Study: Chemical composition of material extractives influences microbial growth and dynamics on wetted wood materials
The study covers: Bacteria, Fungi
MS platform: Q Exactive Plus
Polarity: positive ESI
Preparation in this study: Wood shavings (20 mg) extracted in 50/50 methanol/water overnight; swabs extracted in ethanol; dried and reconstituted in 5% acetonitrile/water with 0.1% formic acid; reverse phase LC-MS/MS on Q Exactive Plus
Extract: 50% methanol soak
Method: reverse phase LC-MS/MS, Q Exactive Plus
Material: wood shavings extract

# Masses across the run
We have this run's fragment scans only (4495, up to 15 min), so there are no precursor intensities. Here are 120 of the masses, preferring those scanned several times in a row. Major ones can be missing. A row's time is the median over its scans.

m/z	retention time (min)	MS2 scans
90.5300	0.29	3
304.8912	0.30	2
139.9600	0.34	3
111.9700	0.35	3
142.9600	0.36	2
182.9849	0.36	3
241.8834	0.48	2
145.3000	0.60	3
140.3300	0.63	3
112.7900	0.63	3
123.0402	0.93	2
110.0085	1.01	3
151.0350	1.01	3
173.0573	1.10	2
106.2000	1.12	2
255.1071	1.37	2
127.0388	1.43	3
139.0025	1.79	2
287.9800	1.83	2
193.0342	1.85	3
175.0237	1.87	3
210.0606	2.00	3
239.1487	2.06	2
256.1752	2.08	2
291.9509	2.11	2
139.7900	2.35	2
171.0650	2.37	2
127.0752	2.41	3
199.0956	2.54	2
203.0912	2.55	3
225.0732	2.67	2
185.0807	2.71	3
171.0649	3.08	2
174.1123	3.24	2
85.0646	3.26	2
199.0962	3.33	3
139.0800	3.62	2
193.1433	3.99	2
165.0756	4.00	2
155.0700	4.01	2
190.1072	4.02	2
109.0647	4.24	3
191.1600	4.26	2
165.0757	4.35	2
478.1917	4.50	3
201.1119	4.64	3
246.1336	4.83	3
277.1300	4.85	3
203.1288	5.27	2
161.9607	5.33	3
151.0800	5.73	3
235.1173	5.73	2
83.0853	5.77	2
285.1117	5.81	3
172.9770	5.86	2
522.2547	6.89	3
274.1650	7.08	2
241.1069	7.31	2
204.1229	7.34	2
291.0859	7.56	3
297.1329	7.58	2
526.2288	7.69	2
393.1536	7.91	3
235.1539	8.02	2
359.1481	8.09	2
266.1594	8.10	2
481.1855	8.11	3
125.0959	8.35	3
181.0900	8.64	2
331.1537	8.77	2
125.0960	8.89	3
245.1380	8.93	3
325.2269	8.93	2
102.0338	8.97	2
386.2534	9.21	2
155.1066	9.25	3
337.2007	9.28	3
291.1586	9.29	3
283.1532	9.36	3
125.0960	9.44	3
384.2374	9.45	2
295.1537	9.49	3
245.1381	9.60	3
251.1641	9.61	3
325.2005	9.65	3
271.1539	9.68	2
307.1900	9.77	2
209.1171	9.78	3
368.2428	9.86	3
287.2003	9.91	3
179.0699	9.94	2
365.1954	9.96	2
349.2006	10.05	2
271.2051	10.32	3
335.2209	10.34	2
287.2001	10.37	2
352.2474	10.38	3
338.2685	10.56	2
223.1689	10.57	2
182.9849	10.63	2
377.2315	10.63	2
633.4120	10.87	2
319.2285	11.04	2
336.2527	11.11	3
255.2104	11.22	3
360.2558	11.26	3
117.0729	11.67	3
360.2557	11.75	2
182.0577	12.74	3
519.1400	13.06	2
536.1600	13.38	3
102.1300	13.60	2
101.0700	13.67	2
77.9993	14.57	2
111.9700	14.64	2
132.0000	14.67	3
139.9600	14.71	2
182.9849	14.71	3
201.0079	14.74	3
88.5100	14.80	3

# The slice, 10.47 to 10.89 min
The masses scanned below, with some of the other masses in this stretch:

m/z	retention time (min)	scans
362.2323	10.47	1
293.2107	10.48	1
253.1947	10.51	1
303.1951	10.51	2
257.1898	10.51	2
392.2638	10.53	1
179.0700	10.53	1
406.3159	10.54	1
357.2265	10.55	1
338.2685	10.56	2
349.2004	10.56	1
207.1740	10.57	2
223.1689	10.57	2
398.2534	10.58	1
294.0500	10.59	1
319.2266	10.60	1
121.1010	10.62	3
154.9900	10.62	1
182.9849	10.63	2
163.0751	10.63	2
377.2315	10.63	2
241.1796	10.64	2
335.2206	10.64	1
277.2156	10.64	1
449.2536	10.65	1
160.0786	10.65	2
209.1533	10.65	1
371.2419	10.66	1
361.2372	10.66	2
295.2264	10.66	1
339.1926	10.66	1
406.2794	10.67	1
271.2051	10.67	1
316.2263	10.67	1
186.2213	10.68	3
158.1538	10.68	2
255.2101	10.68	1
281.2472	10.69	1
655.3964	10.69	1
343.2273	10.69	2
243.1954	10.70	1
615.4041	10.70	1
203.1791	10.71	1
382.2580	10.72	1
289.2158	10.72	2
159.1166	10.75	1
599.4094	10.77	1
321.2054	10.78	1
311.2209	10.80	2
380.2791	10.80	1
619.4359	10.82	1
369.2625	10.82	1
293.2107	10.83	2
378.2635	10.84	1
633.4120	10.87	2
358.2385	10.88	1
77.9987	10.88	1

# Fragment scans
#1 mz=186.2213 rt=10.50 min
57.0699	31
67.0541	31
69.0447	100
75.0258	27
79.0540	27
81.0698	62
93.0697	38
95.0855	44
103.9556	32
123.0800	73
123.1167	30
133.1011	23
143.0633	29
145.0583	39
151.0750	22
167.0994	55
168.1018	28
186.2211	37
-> Tentative composition C12H28N+. This scan alone may not settle the call. Some main peaks are unassigned, so the spectrum may be mixed.

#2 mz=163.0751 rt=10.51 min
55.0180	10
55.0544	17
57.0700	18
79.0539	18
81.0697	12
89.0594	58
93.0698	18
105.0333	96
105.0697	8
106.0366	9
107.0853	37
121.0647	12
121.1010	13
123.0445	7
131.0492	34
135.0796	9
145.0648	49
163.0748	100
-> Ion formula C10H11O2+; adduct and structure open. Estimated probability 1.00.
Peak formulas, by exact mass: m/z 163.0748 C10H11O2+ (precursor) | m/z 145.0648 C10H9O+ (loss of H2O) | m/z 135.0796 C9H11O+ (loss of CO) | m/z 131.0492 C9H7O+ (loss of CH4O) | m/z 123.0445 C7H7O2+ (loss of C3H4) | m/z 121.0647 C8H9O+ (loss of C2H2O) | m/z 107.0853 C8H11+ (loss of C2O2) | m/z 105.0697 C8H9+ (loss of C2H2O2) | m/z 105.0333 C7H5O+ (loss of C3H6O) | m/z 93.0698 C7H9+ (loss of C3H2O2) | m/z 81.0697 C6H9+ (loss of C4H2O2) | m/z 79.0539 C6H7+ (loss of C4H4O2) | m/z 55.0544 C4H7+ (loss of C6H4O2) | m/z 55.0180 C3H3O+ (loss of C7H8O)

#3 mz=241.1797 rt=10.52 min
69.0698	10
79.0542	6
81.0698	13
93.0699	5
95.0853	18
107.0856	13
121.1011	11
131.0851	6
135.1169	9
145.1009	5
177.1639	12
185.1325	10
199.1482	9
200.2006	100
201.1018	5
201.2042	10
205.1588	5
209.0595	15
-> Likely formula C14H24O3 ([M+H]+, ion C14H25O3+). Some main peaks are unassigned, so the spectrum may be mixed.

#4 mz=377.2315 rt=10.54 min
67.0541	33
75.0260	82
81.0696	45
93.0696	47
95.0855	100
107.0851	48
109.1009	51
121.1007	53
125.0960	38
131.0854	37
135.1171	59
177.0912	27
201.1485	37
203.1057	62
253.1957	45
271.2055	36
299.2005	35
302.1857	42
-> Likely formula C22H32O5 ([M+H]+, ion C22H33O5+). Estimated probability 0.87.
Peak formulas, by exact mass: m/z 299.2005 C20H27O2+ (loss of C2H6O3) | m/z 271.2055 C19H27O+ (loss of C3H6O4) | m/z 253.1957 C19H25+ (loss of C3H8O5) | m/z 203.1057 C13H15O2+ (loss of C9H18O3) | m/z 201.1485 C11H21O3+ (loss of C11H12O2) | m/z 177.0912 C11H13O2+ | m/z 135.1171 C10H15+ | m/z 131.0854 C10H11+ | m/z 125.0960 C8H13O+ | m/z 121.1007 C9H13+ | m/z 109.1009 C8H13+ | m/z 107.0851 C8H11+ | m/z 95.0855 C7H11+ | m/z 93.0696 C7H9+ | m/z 81.0696 C6H9+ | m/z 67.0541 C5H7+

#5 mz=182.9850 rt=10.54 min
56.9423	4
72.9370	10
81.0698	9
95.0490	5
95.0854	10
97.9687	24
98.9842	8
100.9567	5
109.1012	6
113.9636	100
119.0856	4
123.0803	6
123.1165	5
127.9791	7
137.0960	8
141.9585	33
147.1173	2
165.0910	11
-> Reads as inorganic or metal-containing ion. This scan alone may not settle the call. Estimated probability 0.78.

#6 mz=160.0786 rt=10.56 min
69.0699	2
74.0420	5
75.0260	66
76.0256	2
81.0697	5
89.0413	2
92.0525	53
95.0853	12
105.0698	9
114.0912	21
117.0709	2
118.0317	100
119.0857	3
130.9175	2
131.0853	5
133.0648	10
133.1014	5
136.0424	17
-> Tentative composition C7H14NOS+. Estimated probability 0.57.
Peak formulas, by exact mass: m/z 118.0317 C4H8NOS+ (loss of C3H6) | m/z 114.0912 C6H12NO+ (loss of CH2S) | m/z 95.0853 C7H11+ (loss of H3NOS) | m/z 92.0525 C3H10NS+ (loss of C4H4O) | m/z 81.0697 C6H9+ (loss of CH5NOS) | m/z 75.0260 C3H7S+ (loss of C4H7NO)

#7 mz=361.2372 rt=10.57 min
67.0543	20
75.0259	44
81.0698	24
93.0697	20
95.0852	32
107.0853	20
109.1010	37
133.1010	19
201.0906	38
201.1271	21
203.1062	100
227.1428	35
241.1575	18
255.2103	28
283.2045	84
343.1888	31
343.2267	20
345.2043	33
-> Likely formula C22H32O4 ([M+H]+, ion C22H33O4+). Estimated probability 0.92.
Peak formulas, by exact mass: m/z 345.2043 C21H29O4+ (loss of CH4) | m/z 343.2267 C22H31O3+ (loss of H2O) | m/z 283.2045 C20H27O+ (loss of C2H6O3) | m/z 255.2103 C19H27+ (loss of C3H6O4) | m/z 241.1575 C17H21O+ (loss of C5H12O3) | m/z 227.1428 C16H19O+ (loss of C6H14O3) | m/z 203.1062 C13H15O2+ (loss of C9H18O2) | m/z 201.1271 C14H17O+ (loss of C8H16O3) | m/z 201.0906 C13H13O2+ (loss of C9H20O2) | m/z 133.1010 C10H13+ | m/z 109.1010 C8H13+ | m/z 107.0853 C8H11+ | m/z 95.0852 C7H11+ | m/z 93.0697 C7H9+ | m/z 81.0698 C6H9+ | m/z 67.0543 C5H7+

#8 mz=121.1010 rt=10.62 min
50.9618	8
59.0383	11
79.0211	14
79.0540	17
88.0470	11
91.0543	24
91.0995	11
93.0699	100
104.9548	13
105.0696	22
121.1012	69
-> Ion formula C9H13+; adduct and structure open. Estimated probability 1.00.
Peak formulas, by exact mass: m/z 121.1012 C9H13+ (precursor) | m/z 105.0696 C8H9+ (loss of CH4) | m/z 93.0699 C7H9+ (loss of C2H4) | m/z 91.0543 C7H7+ (loss of C2H6) | m/z 79.0540 C6H7+ (loss of C3H6)

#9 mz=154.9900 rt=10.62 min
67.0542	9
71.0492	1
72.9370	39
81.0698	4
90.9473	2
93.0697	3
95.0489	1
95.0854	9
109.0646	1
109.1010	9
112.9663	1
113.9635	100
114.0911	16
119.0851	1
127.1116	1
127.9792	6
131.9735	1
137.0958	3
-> Likely iron adduct ion: FeC4H7N2O+. Estimated probability 0.96.

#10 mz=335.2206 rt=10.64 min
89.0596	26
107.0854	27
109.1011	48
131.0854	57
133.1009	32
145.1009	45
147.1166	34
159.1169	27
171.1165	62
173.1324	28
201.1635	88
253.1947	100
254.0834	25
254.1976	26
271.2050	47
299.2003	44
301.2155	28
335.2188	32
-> Ion formula C20H31O4+; adduct and structure open. Estimated probability 1.00.
Peak formulas, by exact mass: m/z 335.2188 C20H31O4+ (precursor) | m/z 299.2003 C20H27O2+ (loss of 2 H2O) | m/z 271.2050 C19H27O+ (loss of CH2O2 + H2O) | m/z 253.1947 C19H25+ | m/z 201.1635 C15H21+ (loss of C5H10O4) | m/z 173.1324 C13H17+ (loss of C7H14O4) | m/z 171.1165 C13H15+ (loss of C7H16O4) | m/z 159.1169 C12H15+ (loss of C8H16O4) | m/z 147.1166 C11H15+ (loss of C9H16O4) | m/z 145.1009 C11H13+ (loss of C9H18O4) | m/z 133.1009 C10H13+ | m/z 131.0854 C10H11+ | m/z 109.1011 C8H13+ | m/z 107.0854 C8H11+

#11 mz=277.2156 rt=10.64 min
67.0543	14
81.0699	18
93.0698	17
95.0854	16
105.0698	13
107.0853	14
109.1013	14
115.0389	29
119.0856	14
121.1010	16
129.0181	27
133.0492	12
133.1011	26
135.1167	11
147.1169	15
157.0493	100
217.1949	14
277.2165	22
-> Ion formula C18H29O2+; adduct and structure open. Estimated probability 0.98.
Peak formulas, by exact mass: m/z 277.2165 C18H29O2+ (precursor) | m/z 217.1949 C16H25+ (loss of C2H4O2) | m/z 147.1169 C11H15+ (loss of C7H14O2) | m/z 135.1167 C10H15+ (loss of C8H14O2) | m/z 133.1011 C10H13+ (loss of C8H16O2) | m/z 121.1010 C9H13+ (loss of C9H16O2) | m/z 119.0856 C9H11+ (loss of C9H18O2) | m/z 109.1013 C8H13+ (loss of C10H16O2) | m/z 107.0853 C8H11+ (loss of C10H18O2) | m/z 105.0698 C8H9+ (loss of C10H20O2) | m/z 95.0854 C7H11+ (loss of C11H18O2) | m/z 93.0698 C7H9+ (loss of C11H20O2) | m/z 81.0699 C6H9+ (loss of C12H20O2) | m/z 67.0543 C5H7+

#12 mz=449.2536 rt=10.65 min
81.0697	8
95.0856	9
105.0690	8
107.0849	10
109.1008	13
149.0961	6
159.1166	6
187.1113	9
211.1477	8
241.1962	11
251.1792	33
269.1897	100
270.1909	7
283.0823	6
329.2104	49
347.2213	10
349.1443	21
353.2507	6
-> Tentative composition C25H37O7+. Estimated probability 0.83.
Peak formulas, by exact mass: m/z 347.2213 C21H31O4+ (loss of C4H6O3) | m/z 329.2104 C21H29O3+ (loss of C4H8O4) | m/z 269.1897 C19H25O+ (loss of C6H12O6) | m/z 251.1792 C19H23+ (loss of C6H14O7) | m/z 211.1477 C16H19+ | m/z 187.1113 C13H15O+ | m/z 159.1166 C12H15+ | m/z 149.0961 C10H13O+ | m/z 109.1008 C8H13+ | m/z 107.0849 C8H11+ | m/z 105.0690 C8H9+ | m/z 95.0856 C7H11+ | m/z 81.0697 C6H9+

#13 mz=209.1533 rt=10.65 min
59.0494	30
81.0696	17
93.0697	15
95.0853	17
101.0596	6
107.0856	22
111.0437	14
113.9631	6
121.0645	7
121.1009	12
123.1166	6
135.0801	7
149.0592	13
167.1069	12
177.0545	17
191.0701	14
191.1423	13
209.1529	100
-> Ion formula C13H21O2+; adduct and structure open. Estimated probability 1.00.
Peak formulas, by exact mass: m/z 209.1529 C13H21O2+ (precursor) | m/z 191.1423 C13H19O+ (loss of H2O) | m/z 167.1069 C10H15O2+ (loss of C3H6) | m/z 135.0801 C9H11O+ (loss of C4H10O) | m/z 123.1166 C9H15+ (loss of C4H6O2) | m/z 121.1009 C9H13+ (loss of C4H8O2) | m/z 121.0645 C8H9O+ (loss of C5H12O) | m/z 111.0437 C6H7O2+ (loss of C7H14) | m/z 107.0856 C8H11+ (loss of C5H10O2) | m/z 101.0596 C5H9O2+ (loss of C8H12) | m/z 95.0853 C7H11+ (loss of C6H10O2) | m/z 93.0697 C7H9+ (loss of C6H12O2) | m/z 81.0696 C6H9+ (loss of C7H12O2) | m/z 59.0494 C3H7O+ (loss of C10H14O)

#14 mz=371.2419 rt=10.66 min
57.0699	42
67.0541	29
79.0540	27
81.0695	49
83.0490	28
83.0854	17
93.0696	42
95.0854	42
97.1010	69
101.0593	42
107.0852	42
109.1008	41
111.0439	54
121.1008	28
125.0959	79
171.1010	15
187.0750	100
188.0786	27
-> Tentative composition C20H35O6+. Estimated probability 0.58.
Peak formulas, by exact mass: m/z 187.0750 C12H11O2+ | m/z 171.1010 C9H15O3+ | m/z 125.0959 C8H13O+ | m/z 121.1008 C9H13+ | m/z 111.0439 C6H7O2+ | m/z 109.1008 C8H13+ | m/z 107.0852 C8H11+ | m/z 101.0593 C5H9O2+ | m/z 97.1010 C7H13+ | m/z 95.0854 C7H11+ | m/z 93.0696 C7H9+ | m/z 83.0854 C6H11+ | m/z 83.0490 C5H7O+ | m/z 81.0695 C6H9+ | m/z 79.0540 C6H7+ | m/z 67.0541 C5H7+ | m/z 57.0699 C4H9+

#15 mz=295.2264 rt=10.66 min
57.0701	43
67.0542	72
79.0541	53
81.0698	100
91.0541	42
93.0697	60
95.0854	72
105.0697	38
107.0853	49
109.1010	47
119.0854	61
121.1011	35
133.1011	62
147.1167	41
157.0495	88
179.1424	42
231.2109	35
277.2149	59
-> Ion formula C18H31O3+; adduct and structure open. Estimated probability 1.00.
Peak formulas, by exact mass: m/z 277.2149 C18H29O2+ (loss of H2O) | m/z 231.2109 C17H27+ (loss of CH2O2 + H2O) | m/z 179.1424 C12H19O+ (loss of C6H12O2) | m/z 147.1167 C11H15+ (loss of C7H16O3) | m/z 133.1011 C10H13+ (loss of C8H18O3) | m/z 121.1011 C9H13+ (loss of C9H18O3) | m/z 119.0854 C9H11+ (loss of C9H20O3) | m/z 109.1010 C8H13+ (loss of C10H18O3) | m/z 107.0853 C8H11+ (loss of C10H20O3) | m/z 105.0697 C8H9+ (loss of C10H22O3) | m/z 95.0854 C7H11+ | m/z 93.0697 C7H9+ | m/z 91.0541 C7H7+ | m/z 81.0698 C6H9+ | m/z 79.0541 C6H7+ | m/z 67.0542 C5H7+ | m/z 57.0701 C4H9+

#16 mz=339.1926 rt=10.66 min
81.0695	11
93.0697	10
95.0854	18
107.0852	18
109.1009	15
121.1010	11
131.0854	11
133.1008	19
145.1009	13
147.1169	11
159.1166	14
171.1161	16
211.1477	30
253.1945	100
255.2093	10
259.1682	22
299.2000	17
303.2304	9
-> Tentative composition C20H28NaO3+. Estimated probability 0.70.
Peak formulas, by exact mass: m/z 299.2000 C20H27O2+ (loss of HNaO) | m/z 259.1682 C17H23O2+ (loss of C3H5NaO) | m/z 253.1945 C19H25+ (loss of CH3NaO3) | m/z 211.1477 C16H19+ (loss of C4H9NaO3) | m/z 171.1161 C13H15+ (loss of C7H13NaO3) | m/z 159.1166 C12H15+ (loss of C8H13NaO3) | m/z 147.1169 C11H15+ (loss of C9H13NaO3) | m/z 145.1009 C11H13+ (loss of C9H15NaO3) | m/z 133.1008 C10H13+ | m/z 131.0854 C10H11+ | m/z 121.1010 C9H13+ | m/z 109.1009 C8H13+ | m/z 107.0852 C8H11+ | m/z 95.0854 C7H11+ | m/z 93.0697 C7H9+ | m/z 81.0695 C6H9+
Possible structures for C20H28O3 [M+Na]+ (probability): 0.11 CC(C)c1ccc2c(c1)C(O)CC1C(C)(C(=O)O)CCCC21C | 0.89 none of these

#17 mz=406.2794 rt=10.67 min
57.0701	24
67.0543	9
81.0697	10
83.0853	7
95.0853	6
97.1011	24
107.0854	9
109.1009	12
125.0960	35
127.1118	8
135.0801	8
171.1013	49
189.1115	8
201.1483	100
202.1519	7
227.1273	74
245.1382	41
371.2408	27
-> Tentative composition C20H40NO7+.
Peak formulas, by exact mass: m/z 245.1382 C12H21O5+ (loss of C8H19NO2) | m/z 201.1483 C11H21O3+ | m/z 189.1115 C9H17O4+ | m/z 171.1013 C9H15O3+ | m/z 135.0801 C9H11O+ | m/z 127.1118 C8H15O+ | m/z 125.0960 C8H13O+ | m/z 109.1009 C8H13+ | m/z 107.0854 C8H11+ | m/z 97.1011 C7H13+ | m/z 95.0853 C7H11+ | m/z 83.0853 C6H11+ | m/z 81.0697 C6H9+ | m/z 67.0543 C5H7+ | m/z 57.0701 C4H9+

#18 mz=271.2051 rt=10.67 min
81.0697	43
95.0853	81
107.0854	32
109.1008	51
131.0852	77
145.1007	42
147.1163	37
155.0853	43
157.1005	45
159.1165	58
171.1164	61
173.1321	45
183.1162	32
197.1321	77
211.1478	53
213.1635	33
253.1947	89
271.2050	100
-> Ion formula C19H27O+; adduct and structure open. Estimated probability 1.00.
Peak formulas, by exact mass: m/z 271.2050 C19H27O+ (precursor) | m/z 253.1947 C19H25+ (loss of H2O) | m/z 213.1635 C16H21+ (loss of C3H6O) | m/z 211.1478 C16H19+ (loss of C3H8O) | m/z 197.1321 C15H17+ (loss of C4H10O) | m/z 183.1162 C14H15+ (loss of C5H12O) | m/z 173.1321 C13H17+ (loss of C6H10O) | m/z 171.1164 C13H15+ (loss of C6H12O) | m/z 159.1165 C12H15+ (loss of C7H12O) | m/z 157.1005 C12H13+ (loss of C7H14O) | m/z 155.0853 C12H11+ (loss of C7H16O) | m/z 147.1163 C11H15+ (loss of C8H12O) | m/z 145.1007 C11H13+ (loss of C8H14O) | m/z 131.0852 C10H11+ (loss of C9H16O) | m/z 109.1008 C8H13+ (loss of C11H14O) | m/z 107.0854 C8H11+ (loss of C11H16O) | m/z 95.0853 C7H11+ (loss of C12H16O) | m/z 81.0697 C6H9+ (loss of C13H18O)

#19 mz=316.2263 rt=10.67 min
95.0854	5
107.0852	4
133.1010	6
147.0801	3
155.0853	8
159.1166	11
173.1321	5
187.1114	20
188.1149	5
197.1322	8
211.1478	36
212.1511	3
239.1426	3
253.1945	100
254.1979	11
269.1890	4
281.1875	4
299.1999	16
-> Ion formula C20H30NO2+; adduct and structure open. Estimated probability 1.00.
Peak formulas, by exact mass: m/z 299.1999 C20H27O2+ (loss of NH3) | m/z 253.1945 C19H25+ (loss of CH5NO2) | m/z 211.1478 C16H19+ (loss of C4H11NO2) | m/z 197.1322 C15H17+ (loss of C5H13NO2) | m/z 187.1114 C13H15O+ (loss of C7H15NO) | m/z 173.1321 C13H17+ (loss of C7H13NO2) | m/z 159.1166 C12H15+ (loss of C8H15NO2) | m/z 155.0853 C12H11+ (loss of C8H19NO2) | m/z 133.1010 C10H13+ (loss of C10H17NO2) | m/z 107.0852 C8H11+ | m/z 95.0854 C7H11+

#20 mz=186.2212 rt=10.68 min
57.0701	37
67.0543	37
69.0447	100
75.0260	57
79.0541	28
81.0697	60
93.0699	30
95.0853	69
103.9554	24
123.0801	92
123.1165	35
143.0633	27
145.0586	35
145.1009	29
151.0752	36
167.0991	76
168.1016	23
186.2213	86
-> Tentative composition C12H28N+. This scan alone may not settle the call. Some main peaks are unassigned, so the spectrum may be mixed.

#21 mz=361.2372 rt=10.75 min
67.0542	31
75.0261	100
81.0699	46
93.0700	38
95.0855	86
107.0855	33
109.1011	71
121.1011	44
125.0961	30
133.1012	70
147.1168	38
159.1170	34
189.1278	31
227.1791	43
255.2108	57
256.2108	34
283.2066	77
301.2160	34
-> Likely formula C22H32O4 ([M+H]+, ion C22H33O4+). Estimated probability 0.84.
Peak formulas, by exact mass: m/z 301.2160 C20H29O2+ (loss of C2H4O2) | m/z 255.2108 C19H27+ (loss of C3H6O4) | m/z 227.1791 C17H23+ (loss of C5H10O4) | m/z 189.1278 C13H17O+ (loss of C9H16O3) | m/z 159.1170 C12H15+ | m/z 147.1168 C11H15+ | m/z 133.1012 C10H13+ | m/z 125.0961 C8H13O+ | m/z 121.1011 C9H13+ | m/z 109.1011 C8H13+ | m/z 107.0855 C8H11+ | m/z 95.0855 C7H11+ | m/z 93.0700 C7H9+ | m/z 81.0699 C6H9+ | m/z 67.0542 C5H7+

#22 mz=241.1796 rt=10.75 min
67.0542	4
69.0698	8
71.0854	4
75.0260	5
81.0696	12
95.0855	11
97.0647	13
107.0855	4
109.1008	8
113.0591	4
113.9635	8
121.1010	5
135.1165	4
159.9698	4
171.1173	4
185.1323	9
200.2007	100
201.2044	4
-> Likely formula C14H24O3 ([M+H]+, ion C14H25O3+). Some main peaks are unassigned, so the spectrum may be mixed.

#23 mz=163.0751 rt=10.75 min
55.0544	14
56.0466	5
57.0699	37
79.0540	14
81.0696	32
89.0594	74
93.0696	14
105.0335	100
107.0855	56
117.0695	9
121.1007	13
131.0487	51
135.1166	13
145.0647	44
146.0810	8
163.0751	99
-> Ion formula C10H11O2+; adduct and structure open. Estimated probability 1.00.
Peak formulas, by exact mass: m/z 163.0751 C10H11O2+ (precursor) | m/z 145.0647 C10H9O+ (loss of H2O) | m/z 131.0487 C9H7O+ (loss of CH4O) | m/z 117.0695 C9H9+ (loss of CH2O2) | m/z 107.0855 C8H11+ (loss of C2O2) | m/z 105.0335 C7H5O+ (loss of C3H6O) | m/z 93.0696 C7H9+ (loss of C3H2O2) | m/z 81.0696 C6H9+ (loss of C4H2O2) | m/z 79.0540 C6H7+ (loss of C4H4O2) | m/z 55.0544 C4H7+ (loss of C6H4O2)

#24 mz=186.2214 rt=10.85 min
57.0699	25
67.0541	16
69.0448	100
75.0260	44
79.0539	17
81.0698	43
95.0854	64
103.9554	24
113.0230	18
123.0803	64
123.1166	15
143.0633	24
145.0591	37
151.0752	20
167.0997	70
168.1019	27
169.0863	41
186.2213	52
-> Tentative composition C12H28N+. This scan alone may not settle the call. Some main peaks are unassigned, so the spectrum may be mixed.

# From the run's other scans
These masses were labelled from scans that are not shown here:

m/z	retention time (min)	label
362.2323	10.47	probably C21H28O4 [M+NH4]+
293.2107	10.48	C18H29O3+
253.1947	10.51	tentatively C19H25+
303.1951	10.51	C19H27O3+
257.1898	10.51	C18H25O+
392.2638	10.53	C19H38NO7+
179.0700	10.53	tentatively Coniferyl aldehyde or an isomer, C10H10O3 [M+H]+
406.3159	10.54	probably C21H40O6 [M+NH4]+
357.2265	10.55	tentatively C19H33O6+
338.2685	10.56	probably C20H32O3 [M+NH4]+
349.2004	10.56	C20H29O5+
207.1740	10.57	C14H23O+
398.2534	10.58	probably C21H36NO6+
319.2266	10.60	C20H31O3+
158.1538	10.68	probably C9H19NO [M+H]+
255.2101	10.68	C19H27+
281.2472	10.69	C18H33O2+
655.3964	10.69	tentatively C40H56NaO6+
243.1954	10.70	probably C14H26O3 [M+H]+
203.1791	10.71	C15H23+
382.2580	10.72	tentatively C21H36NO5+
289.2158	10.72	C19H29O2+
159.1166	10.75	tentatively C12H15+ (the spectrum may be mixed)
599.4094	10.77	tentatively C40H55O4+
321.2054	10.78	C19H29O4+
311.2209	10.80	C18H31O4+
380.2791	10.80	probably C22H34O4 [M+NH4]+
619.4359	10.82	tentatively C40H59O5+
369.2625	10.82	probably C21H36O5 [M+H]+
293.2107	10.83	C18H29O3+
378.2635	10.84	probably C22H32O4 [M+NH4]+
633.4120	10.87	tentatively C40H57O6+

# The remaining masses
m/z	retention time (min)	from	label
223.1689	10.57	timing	probably [M+H-H2O]+ of the molecule that gives 241.1796 (C14H24O3)
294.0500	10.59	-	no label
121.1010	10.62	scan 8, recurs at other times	C9H13+ (perhaps background, or a peak's tail)
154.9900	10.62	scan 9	probably an iron adduct ion
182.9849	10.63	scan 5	probably an inorganic or metal-containing ion
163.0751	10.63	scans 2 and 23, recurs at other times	C10H11O2+ (perhaps background, or a peak's tail)
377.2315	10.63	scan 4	probably C22H32O5 [M+H]+
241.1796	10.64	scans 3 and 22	probably C14H24O3 [M+H]+ (the spectrum may be mixed)
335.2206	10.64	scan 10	C20H31O4+
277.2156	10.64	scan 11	C18H29O2+
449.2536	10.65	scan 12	tentatively C25H37O7+
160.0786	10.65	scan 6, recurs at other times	tentatively C7H14NOS+ (perhaps background, or a peak's tail)
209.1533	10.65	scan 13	C13H21O2+
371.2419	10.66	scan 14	tentatively C20H35O6+
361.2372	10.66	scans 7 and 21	probably C22H32O4 [M+H]+
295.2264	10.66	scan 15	C18H31O3+
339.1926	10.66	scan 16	tentatively C20H28NaO3+
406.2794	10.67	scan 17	tentatively C20H40NO7+
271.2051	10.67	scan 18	C19H27O+
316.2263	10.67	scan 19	C20H30NO2+
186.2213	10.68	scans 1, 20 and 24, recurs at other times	tentatively C12H28N+ (the spectrum may be mixed) (perhaps background, or a peak's tail)
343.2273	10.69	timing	probably [M+H-H2O]+ of the molecule that gives 361.2372 (C22H32O4)
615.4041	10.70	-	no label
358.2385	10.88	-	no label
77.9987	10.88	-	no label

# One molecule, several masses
- At 10.64 min, 2 masses probably come from one molecule, C14H24O3: 241.1796 [M+H]+ and 223.1689 [M+H-H2O]+.
- At 10.66 min, 2 masses probably come from one molecule, C22H32O4: 361.2372 [M+H]+ and 343.2273 [M+H-H2O]+.